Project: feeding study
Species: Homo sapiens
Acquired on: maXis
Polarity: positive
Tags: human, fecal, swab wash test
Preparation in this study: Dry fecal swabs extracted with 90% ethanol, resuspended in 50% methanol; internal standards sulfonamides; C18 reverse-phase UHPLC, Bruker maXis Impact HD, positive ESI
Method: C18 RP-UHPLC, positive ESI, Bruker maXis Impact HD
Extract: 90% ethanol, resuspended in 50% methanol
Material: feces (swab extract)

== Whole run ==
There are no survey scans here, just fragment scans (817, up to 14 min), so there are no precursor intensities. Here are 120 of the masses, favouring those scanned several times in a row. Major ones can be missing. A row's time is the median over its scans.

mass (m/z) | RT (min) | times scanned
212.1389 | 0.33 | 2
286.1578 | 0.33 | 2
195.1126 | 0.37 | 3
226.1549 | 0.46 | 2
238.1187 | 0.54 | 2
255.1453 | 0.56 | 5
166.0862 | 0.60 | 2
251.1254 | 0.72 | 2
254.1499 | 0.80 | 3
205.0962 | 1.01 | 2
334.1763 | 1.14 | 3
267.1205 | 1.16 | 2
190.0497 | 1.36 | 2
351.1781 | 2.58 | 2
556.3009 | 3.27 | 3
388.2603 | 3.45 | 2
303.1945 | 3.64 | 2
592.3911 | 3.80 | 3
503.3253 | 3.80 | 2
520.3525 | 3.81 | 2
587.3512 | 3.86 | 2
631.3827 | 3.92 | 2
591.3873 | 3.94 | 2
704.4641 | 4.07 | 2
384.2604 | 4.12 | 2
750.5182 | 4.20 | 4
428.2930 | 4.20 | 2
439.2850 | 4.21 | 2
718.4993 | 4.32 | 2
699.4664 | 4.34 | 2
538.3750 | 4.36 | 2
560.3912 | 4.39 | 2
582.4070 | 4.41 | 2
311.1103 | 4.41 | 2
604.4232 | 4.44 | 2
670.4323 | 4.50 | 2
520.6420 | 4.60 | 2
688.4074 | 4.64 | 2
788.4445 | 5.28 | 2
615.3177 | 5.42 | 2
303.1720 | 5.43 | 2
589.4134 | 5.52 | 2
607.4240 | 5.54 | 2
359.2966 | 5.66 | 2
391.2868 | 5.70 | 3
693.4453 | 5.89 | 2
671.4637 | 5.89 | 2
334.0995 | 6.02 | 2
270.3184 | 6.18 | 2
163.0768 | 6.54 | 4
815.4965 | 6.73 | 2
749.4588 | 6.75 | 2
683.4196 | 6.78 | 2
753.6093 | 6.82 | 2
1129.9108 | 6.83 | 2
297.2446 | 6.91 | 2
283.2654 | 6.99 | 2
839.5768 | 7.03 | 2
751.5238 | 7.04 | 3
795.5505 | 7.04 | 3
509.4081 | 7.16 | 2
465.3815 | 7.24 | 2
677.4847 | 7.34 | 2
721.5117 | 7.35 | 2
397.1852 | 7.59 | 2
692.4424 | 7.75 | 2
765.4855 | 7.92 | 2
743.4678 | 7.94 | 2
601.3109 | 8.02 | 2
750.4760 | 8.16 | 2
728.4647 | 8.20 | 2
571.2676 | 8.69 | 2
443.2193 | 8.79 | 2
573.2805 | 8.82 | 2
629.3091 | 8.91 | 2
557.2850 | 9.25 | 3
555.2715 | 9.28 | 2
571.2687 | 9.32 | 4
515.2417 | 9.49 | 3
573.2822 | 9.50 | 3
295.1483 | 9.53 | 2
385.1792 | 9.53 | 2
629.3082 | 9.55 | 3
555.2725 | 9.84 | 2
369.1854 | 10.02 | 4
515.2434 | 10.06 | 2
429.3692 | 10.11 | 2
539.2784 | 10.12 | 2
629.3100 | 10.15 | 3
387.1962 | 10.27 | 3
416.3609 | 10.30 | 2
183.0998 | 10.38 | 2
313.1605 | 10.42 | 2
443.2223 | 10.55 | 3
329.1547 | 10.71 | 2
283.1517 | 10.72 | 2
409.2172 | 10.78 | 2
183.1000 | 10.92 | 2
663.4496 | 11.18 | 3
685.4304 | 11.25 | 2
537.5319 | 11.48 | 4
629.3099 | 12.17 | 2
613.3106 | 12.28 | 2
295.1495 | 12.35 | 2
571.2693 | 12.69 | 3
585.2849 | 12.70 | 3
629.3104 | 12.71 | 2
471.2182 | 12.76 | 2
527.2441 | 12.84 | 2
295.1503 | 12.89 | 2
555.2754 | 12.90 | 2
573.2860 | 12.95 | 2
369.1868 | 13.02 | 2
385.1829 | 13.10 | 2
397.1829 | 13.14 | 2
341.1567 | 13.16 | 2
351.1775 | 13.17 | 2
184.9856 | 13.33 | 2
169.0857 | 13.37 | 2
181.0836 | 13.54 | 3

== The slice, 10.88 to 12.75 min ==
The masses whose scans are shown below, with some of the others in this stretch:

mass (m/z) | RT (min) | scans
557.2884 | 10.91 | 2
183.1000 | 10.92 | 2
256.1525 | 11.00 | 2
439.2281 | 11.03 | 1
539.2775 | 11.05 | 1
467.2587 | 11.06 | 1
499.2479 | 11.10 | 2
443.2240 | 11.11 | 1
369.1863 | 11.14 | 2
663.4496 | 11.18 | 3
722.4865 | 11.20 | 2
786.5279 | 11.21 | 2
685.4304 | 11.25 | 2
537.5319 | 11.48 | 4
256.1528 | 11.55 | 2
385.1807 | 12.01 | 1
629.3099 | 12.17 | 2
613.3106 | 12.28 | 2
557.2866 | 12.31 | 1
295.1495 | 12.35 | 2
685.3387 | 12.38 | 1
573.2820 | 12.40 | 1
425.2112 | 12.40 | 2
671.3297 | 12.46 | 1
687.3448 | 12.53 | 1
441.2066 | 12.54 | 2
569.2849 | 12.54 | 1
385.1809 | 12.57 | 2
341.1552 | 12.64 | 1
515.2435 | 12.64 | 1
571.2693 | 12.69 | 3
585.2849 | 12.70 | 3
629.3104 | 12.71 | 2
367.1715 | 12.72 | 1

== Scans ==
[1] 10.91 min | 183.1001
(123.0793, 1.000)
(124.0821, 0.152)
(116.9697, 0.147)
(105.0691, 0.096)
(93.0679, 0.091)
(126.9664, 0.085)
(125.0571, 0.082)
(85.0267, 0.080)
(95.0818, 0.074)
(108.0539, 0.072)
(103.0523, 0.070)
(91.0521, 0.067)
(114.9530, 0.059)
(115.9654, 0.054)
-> No formula scored well. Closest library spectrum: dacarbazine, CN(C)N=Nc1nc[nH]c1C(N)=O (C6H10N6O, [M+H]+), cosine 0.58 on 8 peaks; too weak to name it.

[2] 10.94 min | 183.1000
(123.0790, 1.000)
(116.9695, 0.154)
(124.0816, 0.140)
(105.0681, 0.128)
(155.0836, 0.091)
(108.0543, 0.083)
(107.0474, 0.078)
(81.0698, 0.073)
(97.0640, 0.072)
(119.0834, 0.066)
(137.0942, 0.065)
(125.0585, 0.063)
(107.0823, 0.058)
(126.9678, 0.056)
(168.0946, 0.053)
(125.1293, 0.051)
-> No formula scored well. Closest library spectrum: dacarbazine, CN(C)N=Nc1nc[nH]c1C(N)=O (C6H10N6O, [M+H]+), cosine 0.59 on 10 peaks; too weak to name it.

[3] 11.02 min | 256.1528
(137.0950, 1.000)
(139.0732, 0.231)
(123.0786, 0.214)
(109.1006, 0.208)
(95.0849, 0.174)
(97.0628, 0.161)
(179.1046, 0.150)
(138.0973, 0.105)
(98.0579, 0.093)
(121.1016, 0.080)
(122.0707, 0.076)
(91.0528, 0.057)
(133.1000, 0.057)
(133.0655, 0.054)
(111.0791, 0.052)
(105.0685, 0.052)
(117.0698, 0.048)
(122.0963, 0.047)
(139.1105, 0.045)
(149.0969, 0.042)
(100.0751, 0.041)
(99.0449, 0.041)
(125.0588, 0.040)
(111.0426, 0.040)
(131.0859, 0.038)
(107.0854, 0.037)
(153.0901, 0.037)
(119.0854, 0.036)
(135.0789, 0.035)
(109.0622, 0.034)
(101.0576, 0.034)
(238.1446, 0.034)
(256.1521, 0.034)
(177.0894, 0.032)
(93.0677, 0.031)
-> The ion is C13H22NO4+. Confidence 0.97.
Peak formulas, by exact mass: 91.0528 C7H7+; 95.0849 C7H11+; 99.0449 C5H7O2+; 100.0751 C5H10NO+; 109.1006 C8H13+; 111.0791 C7H11O+; 117.0698 C9H9+; 121.1016 C9H13+; 122.0963 C8H12N+; 125.0588 C7H9O2+; 133.0655 C9H9O+; 133.1000 C10H13+; 137.0950 C9H13O+; 149.0969 C10H13O+

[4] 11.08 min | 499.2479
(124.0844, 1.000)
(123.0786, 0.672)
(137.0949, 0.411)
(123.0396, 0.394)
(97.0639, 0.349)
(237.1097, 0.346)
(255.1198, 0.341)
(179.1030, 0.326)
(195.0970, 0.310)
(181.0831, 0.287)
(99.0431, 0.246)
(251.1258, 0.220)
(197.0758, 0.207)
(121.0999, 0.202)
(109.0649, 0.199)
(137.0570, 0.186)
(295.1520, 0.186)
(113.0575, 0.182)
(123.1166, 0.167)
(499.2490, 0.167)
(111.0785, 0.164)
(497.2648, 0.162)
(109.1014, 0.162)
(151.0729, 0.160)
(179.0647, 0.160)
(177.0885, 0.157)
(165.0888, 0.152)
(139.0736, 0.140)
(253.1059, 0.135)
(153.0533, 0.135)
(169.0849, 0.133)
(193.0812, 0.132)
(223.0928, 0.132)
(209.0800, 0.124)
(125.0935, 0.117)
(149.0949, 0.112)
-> Tentative composition C23H40NaO10+. Confidence 0.56.
Peak formulas, by exact mass: 109.0649 C7H9O+; 109.1014 C8H13+; 111.0785 C5H12NaO+; 113.0575 C4H10NaO2+; 125.0935 C6H14NaO+; 137.0570 C6H10NaO2+; 139.0736 C6H12NaO2+; 149.0949 C8H14NaO+; 151.0729 C7H12NaO2+; 153.0533 C6H10NaO3+; 165.0888 C8H14NaO2+; 177.0885 C9H14NaO2+; 181.0831 C8H14NaO3+; 223.0928 C10H16NaO4+; 237.1097 C11H18NaO4+; 251.1258 C12H20NaO4+; 295.1520 C14H24NaO5+; 499.2490 C23H40NaO10+ precursor

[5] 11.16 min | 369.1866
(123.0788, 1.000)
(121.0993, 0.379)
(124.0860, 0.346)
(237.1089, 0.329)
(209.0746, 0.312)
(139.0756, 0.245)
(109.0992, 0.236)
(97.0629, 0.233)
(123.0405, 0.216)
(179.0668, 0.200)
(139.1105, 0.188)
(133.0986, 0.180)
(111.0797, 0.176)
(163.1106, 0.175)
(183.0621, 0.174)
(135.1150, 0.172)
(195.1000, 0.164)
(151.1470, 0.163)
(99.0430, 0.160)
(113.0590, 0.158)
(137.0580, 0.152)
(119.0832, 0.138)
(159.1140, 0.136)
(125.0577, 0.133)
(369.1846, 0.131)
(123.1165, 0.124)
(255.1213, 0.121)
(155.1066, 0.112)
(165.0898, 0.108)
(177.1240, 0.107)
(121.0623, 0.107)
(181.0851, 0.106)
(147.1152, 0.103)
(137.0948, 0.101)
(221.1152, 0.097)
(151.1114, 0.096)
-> Tentative composition C17H30NaO7+. A better scan would help confirm this. Confidence 0.62.
Peak formulas, by exact mass: 97.0629 C4H10NaO+; 121.0623 C6H10NaO+; 123.0405 C5H8NaO2+; 125.0577 C5H10NaO2+; 137.0580 C6H10NaO2+; 137.0948 C7H14NaO+; 139.0756 C8H11O2+; 139.1105 C7H16NaO+; 163.1106 C9H16NaO+; 165.0898 C8H14NaO2+; 177.1240 C10H18NaO+; 179.0668 C8H12NaO3+; 183.0621 C7H12NaO4+; 195.1000 C9H16NaO3+; 221.1152 C11H18NaO3+; 237.1089 C11H18NaO4+

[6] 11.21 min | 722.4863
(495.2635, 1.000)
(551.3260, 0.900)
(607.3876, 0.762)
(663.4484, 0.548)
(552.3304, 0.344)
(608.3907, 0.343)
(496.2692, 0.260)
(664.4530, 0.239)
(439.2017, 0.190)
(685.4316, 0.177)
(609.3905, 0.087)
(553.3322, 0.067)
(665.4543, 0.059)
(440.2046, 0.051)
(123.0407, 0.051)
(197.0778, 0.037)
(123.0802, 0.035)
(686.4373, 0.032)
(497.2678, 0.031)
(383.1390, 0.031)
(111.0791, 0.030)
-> Tentative formulas, best first: C40H68NO10+ 0.21. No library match.

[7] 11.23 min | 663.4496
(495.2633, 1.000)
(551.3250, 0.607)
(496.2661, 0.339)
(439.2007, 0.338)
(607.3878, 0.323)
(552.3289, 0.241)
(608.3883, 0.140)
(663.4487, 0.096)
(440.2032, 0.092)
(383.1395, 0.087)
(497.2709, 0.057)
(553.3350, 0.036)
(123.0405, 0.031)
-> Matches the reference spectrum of Tris(2,4-di-tert-butylphenyl)phosphate. Formula C42H63O4P, ion [M+H]+, structure c1(OP(=O)(Oc2ccc(C(C)(C)C)cc2C(C)(C)C)Oc2ccc(C(C)(C)C)cc2C(C)(C)C)ccc(C(C)(C)C)cc1C(C)(C)C. No standard was run, so an isomer is possible. Belongs to Organic phosphoric acids and derivatives.
Peak formulas, by exact mass: 383.1395 C22H24O4P+; 439.2007 C26H32O4P+; 495.2633 C30H40O4P+; 551.3250 C34H48O4P+; 607.3878 C38H56O4P+

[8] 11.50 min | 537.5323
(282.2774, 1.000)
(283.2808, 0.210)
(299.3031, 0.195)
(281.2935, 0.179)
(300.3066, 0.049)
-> Tentatively N-[2-(hexadecanoylamino)ethyl]hexadecanamide, CCCCCCCCCCCCCCCC(=O)NCCNC(=O)CCCCCCCCCCCCCCC or a related isomer (C34H68N2O2, [M+H]+). Confidence 0.68. Class: Fatty Acyls.
Peak formulas, by exact mass: 281.2935 C18H37N2+; 282.2774 C18H36NO+

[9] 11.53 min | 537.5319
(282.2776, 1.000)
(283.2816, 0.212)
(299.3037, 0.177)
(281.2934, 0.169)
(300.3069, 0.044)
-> Tentatively N-[2-(hexadecanoylamino)ethyl]hexadecanamide, CCCCCCCCCCCCCCCC(=O)NCCNC(=O)CCCCCCCCCCCCCCC or a related isomer (C34H68N2O2, [M+H]+). Confidence 0.68. Class: Fatty Acyls.
Peak formulas, by exact mass: 281.2934 C18H37N2+; 282.2776 C18H36NO+; 299.3037 C18H39N2O+

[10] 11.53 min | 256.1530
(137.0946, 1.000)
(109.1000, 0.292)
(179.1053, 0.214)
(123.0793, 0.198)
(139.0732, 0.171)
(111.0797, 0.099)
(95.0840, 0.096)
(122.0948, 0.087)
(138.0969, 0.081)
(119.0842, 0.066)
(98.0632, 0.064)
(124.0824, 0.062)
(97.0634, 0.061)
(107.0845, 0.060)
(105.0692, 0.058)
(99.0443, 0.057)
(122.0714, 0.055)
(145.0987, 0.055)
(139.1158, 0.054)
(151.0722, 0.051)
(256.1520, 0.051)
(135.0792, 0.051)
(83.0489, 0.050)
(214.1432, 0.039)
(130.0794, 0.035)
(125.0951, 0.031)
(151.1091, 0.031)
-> Tentative composition C13H22NO4+. A better scan would help confirm this. Much of the strong signal is not assigned to this ion.

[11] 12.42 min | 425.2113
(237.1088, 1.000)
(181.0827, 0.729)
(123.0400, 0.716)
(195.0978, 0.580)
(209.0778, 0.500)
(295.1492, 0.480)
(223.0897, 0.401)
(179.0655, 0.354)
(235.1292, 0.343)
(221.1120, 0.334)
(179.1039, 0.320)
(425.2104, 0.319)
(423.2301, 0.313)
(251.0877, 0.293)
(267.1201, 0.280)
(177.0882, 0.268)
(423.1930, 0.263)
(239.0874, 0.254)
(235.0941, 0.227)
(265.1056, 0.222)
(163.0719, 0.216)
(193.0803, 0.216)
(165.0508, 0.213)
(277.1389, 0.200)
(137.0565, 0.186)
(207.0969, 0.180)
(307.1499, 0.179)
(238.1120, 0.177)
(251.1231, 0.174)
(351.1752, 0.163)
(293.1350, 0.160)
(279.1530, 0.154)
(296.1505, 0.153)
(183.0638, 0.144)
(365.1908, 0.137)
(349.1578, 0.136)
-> Likely formula C20H34O8 ([M+Na]+, ion C20H34NaO8+).

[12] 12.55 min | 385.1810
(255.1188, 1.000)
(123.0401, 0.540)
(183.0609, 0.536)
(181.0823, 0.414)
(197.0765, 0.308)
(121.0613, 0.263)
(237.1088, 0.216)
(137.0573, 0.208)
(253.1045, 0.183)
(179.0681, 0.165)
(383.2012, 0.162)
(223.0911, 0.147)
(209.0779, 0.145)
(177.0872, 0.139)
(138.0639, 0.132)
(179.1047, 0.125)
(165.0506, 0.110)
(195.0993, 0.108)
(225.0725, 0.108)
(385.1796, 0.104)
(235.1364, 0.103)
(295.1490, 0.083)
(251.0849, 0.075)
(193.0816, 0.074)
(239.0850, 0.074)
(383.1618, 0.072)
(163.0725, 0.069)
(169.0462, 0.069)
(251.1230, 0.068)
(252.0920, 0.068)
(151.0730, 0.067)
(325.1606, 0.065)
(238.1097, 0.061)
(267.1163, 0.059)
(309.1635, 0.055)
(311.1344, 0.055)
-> Tentative composition C17H30NaO8+. Confidence 0.60.
Peak formulas, by exact mass: 121.0613 C6H10NaO+; 137.0573 C6H10NaO2+; 151.0730 C7H12NaO2+; 163.0725 C8H12NaO2+; 169.0462 C6H10NaO4+; 179.0681 C8H12NaO3+; 179.1047 C9H16NaO2+; 195.0993 C9H16NaO3+; 209.0779 C9H14NaO4+; 225.0725 C9H14NaO5+; 235.1364 C14H19O3+; 237.1088 C11H18NaO4+; 253.1045 C11H18NaO5+; 255.1188 C11H20NaO5+; 325.1606 C15H26NaO6+

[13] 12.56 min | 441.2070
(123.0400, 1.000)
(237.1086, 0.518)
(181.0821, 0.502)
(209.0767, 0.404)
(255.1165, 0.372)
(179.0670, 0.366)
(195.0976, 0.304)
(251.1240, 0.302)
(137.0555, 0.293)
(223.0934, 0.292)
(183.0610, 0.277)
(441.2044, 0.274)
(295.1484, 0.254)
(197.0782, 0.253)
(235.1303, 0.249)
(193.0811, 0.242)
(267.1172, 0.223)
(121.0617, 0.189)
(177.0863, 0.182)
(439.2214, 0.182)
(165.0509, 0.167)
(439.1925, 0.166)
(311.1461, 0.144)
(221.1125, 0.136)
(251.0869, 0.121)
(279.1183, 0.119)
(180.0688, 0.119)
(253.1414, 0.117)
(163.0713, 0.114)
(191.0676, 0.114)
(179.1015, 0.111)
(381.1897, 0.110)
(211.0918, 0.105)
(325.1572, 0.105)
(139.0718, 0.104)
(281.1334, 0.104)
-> Tentative composition C20H34NaO9+. A better scan would help confirm this.

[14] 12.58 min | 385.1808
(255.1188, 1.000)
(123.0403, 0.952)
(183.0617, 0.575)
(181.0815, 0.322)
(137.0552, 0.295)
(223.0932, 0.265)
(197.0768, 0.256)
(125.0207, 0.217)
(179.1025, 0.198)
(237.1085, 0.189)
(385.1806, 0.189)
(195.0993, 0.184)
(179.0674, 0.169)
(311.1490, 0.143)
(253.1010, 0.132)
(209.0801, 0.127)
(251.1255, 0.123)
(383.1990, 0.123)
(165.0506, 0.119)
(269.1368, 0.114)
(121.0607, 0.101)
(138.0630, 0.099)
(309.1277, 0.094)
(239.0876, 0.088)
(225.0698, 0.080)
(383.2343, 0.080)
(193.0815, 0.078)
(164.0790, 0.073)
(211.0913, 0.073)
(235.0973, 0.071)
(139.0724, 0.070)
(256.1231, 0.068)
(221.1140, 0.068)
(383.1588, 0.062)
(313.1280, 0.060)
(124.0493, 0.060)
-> Tentative composition C17H30NaO8+. Confidence 0.60.
Peak formulas, by exact mass: 125.0207 C4H6NaO3+; 139.0724 C6H12NaO2+; 179.0674 C8H12NaO3+; 183.0617 C7H12NaO4+; 195.0993 C9H16NaO3+; 221.1140 C11H18NaO3+; 223.0932 C10H16NaO4+; 235.0973 C11H16NaO4+; 237.1085 C11H18NaO4+; 239.0876 C10H16NaO5+; 251.1255 C12H20NaO4+; 255.1188 C11H20NaO5+

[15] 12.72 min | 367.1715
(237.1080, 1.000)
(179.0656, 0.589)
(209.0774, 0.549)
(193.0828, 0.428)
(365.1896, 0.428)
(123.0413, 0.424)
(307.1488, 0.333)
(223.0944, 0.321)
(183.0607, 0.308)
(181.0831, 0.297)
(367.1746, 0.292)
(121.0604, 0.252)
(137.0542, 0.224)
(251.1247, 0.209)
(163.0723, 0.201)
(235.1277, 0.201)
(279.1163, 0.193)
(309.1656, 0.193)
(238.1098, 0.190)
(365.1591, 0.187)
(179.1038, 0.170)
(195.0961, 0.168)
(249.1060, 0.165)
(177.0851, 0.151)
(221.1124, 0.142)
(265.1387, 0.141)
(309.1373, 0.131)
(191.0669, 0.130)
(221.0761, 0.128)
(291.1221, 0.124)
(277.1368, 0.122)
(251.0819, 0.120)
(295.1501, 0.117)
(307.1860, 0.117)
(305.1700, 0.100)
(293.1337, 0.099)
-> Losses from the precursor: C2H4O2 to 307.1488, C5H8O4 to 235.1277, C6H10O4 to 221.1124. No formula scored well. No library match.

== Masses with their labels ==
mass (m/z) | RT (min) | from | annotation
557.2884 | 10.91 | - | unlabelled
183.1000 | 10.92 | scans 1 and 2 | unlabelled
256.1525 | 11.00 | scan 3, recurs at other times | C13H22NO4+ (perhaps background, or a peak's tail)
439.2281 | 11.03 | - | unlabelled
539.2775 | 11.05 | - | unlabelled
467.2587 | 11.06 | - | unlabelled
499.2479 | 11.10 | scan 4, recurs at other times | tentatively C23H40NaO10+ (perhaps background, or a peak's tail)
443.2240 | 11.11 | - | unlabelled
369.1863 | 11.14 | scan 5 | tentatively C17H30NaO7+
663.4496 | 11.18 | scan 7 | putatively Tris(2,4-di-tert-butylphenyl)phosphate, C42H63O4P [M+H]+, usually a lab contaminant
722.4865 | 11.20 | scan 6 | unlabelled
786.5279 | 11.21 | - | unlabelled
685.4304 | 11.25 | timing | probably [M+Na]+ of the molecule that gives 663.4496 (putatively Tris(2,4-di-tert-butylphenyl)phosphate), usually a lab contaminant
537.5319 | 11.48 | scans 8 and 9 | tentatively N-[2-(hexadecanoylamino)ethyl]hexadecanamide or an isomer, C34H68N2O2 [M+H]+, usually a lab contaminant
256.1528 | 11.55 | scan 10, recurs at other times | tentatively C13H22NO4+ (the spectrum may be mixed) (perhaps background, or a peak's tail)
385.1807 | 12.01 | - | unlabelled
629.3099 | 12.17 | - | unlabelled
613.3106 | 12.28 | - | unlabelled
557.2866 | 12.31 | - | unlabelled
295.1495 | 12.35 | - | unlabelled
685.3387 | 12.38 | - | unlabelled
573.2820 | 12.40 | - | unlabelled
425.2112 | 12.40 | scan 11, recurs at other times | probably C20H34O8 [M+Na]+ (perhaps background, or a peak's tail)
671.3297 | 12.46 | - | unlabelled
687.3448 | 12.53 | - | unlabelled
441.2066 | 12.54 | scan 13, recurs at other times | tentatively C20H34NaO9+ (perhaps background, or a peak's tail)
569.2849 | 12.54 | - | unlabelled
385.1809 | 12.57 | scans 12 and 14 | tentatively C17H30NaO8+
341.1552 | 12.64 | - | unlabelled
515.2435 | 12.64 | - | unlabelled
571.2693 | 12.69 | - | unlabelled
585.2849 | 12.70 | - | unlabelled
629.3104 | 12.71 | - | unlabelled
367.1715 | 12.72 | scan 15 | unlabelled

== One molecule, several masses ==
- At 11.18 min, 2 masses probably come from one molecule, putatively Tris(2,4-di-tert-butylphenyl)phosphate (C42H63O4P), usually a lab contaminant: 663.4496 [M+H]+ and 685.4304 [M+Na]+.